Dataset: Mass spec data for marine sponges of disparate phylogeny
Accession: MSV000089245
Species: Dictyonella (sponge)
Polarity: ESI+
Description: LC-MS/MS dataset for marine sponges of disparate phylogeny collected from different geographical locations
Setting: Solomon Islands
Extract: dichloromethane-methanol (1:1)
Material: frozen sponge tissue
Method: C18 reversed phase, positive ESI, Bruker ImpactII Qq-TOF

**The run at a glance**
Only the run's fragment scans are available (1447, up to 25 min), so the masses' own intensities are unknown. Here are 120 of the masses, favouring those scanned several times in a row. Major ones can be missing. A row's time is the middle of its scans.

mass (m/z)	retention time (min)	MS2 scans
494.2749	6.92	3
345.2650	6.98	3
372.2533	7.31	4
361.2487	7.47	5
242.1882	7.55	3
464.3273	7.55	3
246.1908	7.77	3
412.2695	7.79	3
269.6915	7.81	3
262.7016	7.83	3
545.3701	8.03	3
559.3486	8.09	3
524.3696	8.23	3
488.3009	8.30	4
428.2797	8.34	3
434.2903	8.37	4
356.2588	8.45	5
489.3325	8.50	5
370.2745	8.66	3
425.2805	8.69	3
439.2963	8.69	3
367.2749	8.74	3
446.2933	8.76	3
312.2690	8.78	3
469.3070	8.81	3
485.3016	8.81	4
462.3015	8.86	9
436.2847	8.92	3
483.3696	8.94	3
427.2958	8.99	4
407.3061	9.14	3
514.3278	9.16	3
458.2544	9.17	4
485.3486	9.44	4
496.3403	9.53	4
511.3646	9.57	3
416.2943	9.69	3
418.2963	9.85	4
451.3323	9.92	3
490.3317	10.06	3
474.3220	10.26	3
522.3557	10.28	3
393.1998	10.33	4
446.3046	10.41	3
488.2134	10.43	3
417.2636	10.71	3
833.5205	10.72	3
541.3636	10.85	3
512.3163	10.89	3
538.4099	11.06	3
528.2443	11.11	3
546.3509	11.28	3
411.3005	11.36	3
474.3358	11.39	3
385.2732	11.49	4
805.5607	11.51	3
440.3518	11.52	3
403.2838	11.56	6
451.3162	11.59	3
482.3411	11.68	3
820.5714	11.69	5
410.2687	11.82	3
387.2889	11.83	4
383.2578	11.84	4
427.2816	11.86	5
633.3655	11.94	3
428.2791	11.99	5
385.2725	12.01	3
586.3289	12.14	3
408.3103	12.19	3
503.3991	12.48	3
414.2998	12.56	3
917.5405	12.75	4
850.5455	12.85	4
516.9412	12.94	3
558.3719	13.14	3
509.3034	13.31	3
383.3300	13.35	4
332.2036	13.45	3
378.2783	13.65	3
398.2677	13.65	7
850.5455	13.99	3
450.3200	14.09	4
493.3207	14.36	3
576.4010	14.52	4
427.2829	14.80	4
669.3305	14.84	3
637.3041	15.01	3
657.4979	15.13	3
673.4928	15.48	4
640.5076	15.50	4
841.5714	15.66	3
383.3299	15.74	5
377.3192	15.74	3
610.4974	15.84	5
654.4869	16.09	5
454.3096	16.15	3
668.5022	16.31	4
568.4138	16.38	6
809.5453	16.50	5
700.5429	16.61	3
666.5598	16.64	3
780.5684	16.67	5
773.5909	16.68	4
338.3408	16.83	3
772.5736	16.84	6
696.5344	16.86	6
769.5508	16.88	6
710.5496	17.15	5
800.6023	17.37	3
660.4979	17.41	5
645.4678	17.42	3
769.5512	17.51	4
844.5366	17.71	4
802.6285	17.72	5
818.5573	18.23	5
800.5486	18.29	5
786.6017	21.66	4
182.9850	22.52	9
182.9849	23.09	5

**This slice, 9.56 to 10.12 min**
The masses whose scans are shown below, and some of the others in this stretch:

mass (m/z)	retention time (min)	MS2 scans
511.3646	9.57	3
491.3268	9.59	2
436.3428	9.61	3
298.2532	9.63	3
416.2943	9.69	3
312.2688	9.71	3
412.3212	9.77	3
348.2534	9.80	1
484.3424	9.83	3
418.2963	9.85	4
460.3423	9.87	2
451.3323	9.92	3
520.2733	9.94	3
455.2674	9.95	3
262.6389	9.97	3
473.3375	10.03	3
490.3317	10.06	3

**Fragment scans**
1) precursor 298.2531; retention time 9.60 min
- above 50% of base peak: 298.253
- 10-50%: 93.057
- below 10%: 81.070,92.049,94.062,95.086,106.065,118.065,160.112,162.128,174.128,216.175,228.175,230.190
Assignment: Likely formula C21H31N ([M+H]+, ion C21H32N+).
Fragment ions: 298.253 precursor | 230.190 C16H24N+ | 228.175 C16H22N+ | 216.175 C15H22N+ | 174.128 C12H16N+ | 162.128 C11H16N+ | 160.112 C11H14N+ | 118.065 C8H8N+ | 106.065 C7H8N+ | 95.086 C7H11+ | 92.049 C6H6N+ | 81.070 C6H9+
Possible structures for C21H31N [M+H]+ (probability): CC(=CCCc1cccnc1)CCC1=C(C)CCCC1(C)C: 17% | CC(C)=CCCC(C)=CCCC(C)=CCCc1cccnc1 (in silico): 16% | none of these: 67%

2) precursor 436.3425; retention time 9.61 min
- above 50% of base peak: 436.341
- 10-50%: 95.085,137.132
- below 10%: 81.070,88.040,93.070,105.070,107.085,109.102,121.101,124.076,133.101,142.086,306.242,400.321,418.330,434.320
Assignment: Likely formula C26H45NO4 ([M+H]+, ion C26H46NO4+).
Fragment ions: 436.341 precursor | 418.330 C26H44NO3+ | 400.321 C26H42NO2+ | 306.242 C19H32NO2+ | 142.086 C7H12NO2+ | 133.101 C10H13+ | 124.076 C7H10NO+ | 121.101 C9H13+ | 109.102 C8H13+ | 107.085 C8H11+ | 105.070 C8H9+ | 95.085 C7H11+ | 93.070 C7H9+ | 88.040 C3H6NO2+ | 81.070 C6H9+

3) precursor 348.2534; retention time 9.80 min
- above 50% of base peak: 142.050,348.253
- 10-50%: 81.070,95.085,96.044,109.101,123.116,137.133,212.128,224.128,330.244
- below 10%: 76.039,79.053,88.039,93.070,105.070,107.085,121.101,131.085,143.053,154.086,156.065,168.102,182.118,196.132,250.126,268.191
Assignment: The ion is C21H34NO3+.
Fragment ions: 348.253 precursor | 330.244 C21H32NO2+ | 268.191 C15H26NO3+ | 224.128 C12H18NO3+ | 212.128 C11H18NO3+ | 196.132 C11H18NO2+ | 182.118 C10H16NO2+ | 168.102 C9H14NO2+ | 156.065 C7H10NO3+ | 154.086 C8H12NO2+ | 142.050 C6H8NO3+ | 131.085 C10H11+ | 123.116 C9H15+ | 121.101 C9H13+ | 109.101 C8H13+ | 107.085 C8H11+ | 105.070 C8H9+ | 96.044 C5H6NO+ | 95.085 C7H11+ | 93.070 C7H9+ | 88.039 C3H6NO2+ | 81.070 C6H9+ | 79.053 C6H7+ | 76.039 C2H6NO2+

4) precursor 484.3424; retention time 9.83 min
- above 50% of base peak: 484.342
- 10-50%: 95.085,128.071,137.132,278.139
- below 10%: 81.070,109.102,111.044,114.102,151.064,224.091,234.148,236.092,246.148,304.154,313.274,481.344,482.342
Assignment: Ranked ion formulas (unconfirmed): C30H46NO4+ 0.67. If right, neutral C30H45NO4, [M+H]+. If C30H46NO4+: fragments: 313.274 C19H37O3+, 304.154 C17H22NO4+, 278.139 C15H20NO4+, 246.148 C15H20NO2+, 236.092 C12H14NO4+, 234.148 C14H20NO2+, 224.091 C11H14NO4+, 128.071 C6H10NO2+, 111.044 C6H7O2+, 109.102 C8H13+, 95.085 C7H11+, 81.070 C6H9+. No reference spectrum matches.

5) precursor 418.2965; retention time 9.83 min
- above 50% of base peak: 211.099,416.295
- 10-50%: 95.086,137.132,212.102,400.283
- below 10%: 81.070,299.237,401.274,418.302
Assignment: Best ion formula, uncertain: C25H40NO4+.
Fragment ions: 400.283 C25H38NO3+ | 299.237 C21H31O+ | 95.086 C7H11+ | 81.070 C6H9+

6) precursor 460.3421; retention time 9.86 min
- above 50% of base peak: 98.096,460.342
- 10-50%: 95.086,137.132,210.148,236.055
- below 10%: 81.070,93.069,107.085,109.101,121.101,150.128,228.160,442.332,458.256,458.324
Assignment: The ion is C28H46NO4+.
Fragment ions: 460.342 precursor | 442.332 C28H44NO3+ | 228.160 C12H22NO3+ | 210.148 C12H20NO2+ | 150.128 C10H16N+ | 121.101 C9H13+ | 109.101 C8H13+ | 107.085 C8H11+ | 98.096 C6H12N+ | 95.086 C7H11+ | 93.069 C7H9+ | 81.070 C6H9+

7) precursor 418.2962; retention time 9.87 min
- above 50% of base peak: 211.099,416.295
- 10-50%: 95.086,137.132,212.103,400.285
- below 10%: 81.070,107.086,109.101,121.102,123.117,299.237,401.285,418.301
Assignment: Best ion formula, uncertain: C25H40NO4+.
Fragment ions: 400.285 C25H38NO3+ | 299.237 C21H31O+ | 123.117 C9H15+ | 121.102 C9H13+ | 109.101 C8H13+ | 107.086 C8H11+ | 95.086 C7H11+ | 81.070 C6H9+

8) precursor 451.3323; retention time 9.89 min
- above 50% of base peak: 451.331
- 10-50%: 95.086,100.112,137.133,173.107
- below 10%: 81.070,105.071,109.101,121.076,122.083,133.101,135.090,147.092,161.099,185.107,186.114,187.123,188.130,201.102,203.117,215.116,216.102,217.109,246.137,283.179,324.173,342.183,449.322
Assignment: Fragments with one fitting formula: 133.101 C10H13+, 121.076 C7H9N2+, 109.101 C8H13+, 105.071 C8H9+, 100.112 C6H14N+, 95.086 C7H11+, 81.070 C6H9+. Ranked ion formulas (unconfirmed): C29H43N2O2+ 0.28. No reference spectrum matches.

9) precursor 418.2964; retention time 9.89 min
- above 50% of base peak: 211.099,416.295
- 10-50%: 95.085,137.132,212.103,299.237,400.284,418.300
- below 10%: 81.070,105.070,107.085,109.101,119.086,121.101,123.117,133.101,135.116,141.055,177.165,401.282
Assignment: Best ion formula, uncertain: C25H40NO4+.
Fragment ions: 400.284 C25H38NO3+ | 299.237 C21H31O+ | 177.165 C13H21+ | 141.055 C7H9O3+ | 135.116 C10H15+ | 133.101 C10H13+ | 123.117 C9H15+ | 121.101 C9H13+ | 119.086 C9H11+ | 109.101 C8H13+ | 107.085 C8H11+ | 105.070 C8H9+ | 95.085 C7H11+ | 81.070 C6H9+

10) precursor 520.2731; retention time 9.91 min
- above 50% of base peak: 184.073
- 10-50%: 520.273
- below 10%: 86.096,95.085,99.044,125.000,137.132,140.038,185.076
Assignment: Fragments with one fitting formula: 95.085 C7H11+, 86.096 C5H12N+. No confident formula. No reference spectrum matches.

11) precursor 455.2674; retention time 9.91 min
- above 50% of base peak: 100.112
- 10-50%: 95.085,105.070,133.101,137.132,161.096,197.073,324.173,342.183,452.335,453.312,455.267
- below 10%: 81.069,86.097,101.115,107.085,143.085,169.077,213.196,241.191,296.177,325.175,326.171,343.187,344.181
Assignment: Fragments with one fitting formula: 143.085 C11H11+, 133.101 C10H13+, 107.085 C8H11+, 105.070 C8H9+, 100.112 C6H14N+, 95.085 C7H11+, 86.097 C5H12N+, 81.069 C6H9+. No confident formula. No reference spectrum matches.

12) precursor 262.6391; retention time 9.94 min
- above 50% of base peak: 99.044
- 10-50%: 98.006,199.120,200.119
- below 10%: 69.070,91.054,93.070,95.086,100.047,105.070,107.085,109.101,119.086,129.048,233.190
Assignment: No confident formula. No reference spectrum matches.

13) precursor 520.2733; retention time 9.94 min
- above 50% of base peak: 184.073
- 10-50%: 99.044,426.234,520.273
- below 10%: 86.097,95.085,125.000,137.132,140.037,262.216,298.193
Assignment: Fragments with one fitting formula: 95.085 C7H11+, 86.097 C5H12N+. No confident formula. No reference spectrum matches.

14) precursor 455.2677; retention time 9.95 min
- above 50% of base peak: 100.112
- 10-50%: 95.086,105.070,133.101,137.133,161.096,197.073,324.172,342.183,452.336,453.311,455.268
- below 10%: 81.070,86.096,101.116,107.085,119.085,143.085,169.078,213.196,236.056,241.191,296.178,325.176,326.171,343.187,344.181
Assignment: Fragments with one fitting formula: 133.101 C10H13+, 105.070 C8H9+, 100.112 C6H14N+, 95.086 C7H11+, 86.096 C5H12N+. No confident formula. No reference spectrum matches.

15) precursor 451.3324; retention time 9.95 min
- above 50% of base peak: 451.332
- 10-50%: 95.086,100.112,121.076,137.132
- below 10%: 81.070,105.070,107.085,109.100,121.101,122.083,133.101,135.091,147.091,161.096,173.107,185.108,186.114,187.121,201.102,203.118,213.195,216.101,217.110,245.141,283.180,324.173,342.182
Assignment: Fragments with one fitting formula: 133.101 C10H13+, 121.101 C9H13+, 121.076 C7H9N2+, 105.070 C8H9+, 100.112 C6H14N+, 95.086 C7H11+, 81.070 C6H9+. Ranked ion formulas (unconfirmed): C29H43N2O2+ 0.17. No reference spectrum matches.

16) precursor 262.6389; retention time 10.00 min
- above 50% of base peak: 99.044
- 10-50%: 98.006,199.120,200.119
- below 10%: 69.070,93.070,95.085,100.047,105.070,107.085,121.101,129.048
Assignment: No confident formula. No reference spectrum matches.

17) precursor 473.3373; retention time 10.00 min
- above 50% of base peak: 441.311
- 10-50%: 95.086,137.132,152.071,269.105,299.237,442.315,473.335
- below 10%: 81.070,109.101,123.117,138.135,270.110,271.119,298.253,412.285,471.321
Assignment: Likely formula C28H44N2O4 ([M+H]+, ion C28H45N2O4+).
Fragment ions: 473.335 precursor | 441.311 C27H41N2O3+ | 412.285 C26H38NO3+ | 299.237 C21H31O+ | 298.253 C21H32N+ | 152.071 C8H10NO2+ | 123.117 C9H15+ | 109.101 C8H13+ | 95.086 C7H11+ | 81.070 C6H9+

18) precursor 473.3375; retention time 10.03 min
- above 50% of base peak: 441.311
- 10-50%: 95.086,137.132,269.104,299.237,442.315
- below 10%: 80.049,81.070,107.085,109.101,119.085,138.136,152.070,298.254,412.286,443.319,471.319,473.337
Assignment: Likely formula C28H44N2O4 ([M+H]+, ion C28H45N2O4+).
Fragment ions: 473.337 precursor | 441.311 C27H41N2O3+ | 412.286 C26H38NO3+ | 299.237 C21H31O+ | 298.254 C21H32N+ | 152.070 C8H10NO2+ | 119.085 C9H11+ | 109.101 C8H13+ | 107.085 C8H11+ | 95.086 C7H11+ | 81.070 C6H9+ | 80.049 C5H6N+

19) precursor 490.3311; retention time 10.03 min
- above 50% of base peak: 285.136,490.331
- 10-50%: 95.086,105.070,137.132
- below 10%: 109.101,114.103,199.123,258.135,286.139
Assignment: Fragments with one fitting formula: 109.101 C8H13+, 105.070 C8H9+, 95.086 C7H11+. No confident formula. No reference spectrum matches.

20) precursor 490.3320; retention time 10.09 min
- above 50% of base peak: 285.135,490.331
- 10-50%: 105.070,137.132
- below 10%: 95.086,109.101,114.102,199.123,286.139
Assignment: Fragments with one fitting formula: 109.101 C8H13+, 105.070 C8H9+, 95.086 C7H11+. No confident formula. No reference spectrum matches.

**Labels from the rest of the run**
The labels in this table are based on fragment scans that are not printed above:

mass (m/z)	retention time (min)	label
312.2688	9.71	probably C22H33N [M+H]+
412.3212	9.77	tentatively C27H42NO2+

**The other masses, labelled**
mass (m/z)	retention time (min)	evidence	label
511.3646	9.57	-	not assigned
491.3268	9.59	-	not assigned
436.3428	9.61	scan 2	probably C26H45NO4 [M+H]+
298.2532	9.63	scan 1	probably C21H31N [M+H]+
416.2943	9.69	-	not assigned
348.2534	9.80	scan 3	C21H34NO3+
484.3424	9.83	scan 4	not assigned
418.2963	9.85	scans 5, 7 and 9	tentatively C25H40NO4+
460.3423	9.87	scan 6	C28H46NO4+
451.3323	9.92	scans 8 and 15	not assigned
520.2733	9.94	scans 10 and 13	not assigned
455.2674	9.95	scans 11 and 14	not assigned
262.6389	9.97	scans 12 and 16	not assigned
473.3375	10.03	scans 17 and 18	probably C28H44N2O4 [M+H]+
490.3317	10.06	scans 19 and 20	not assigned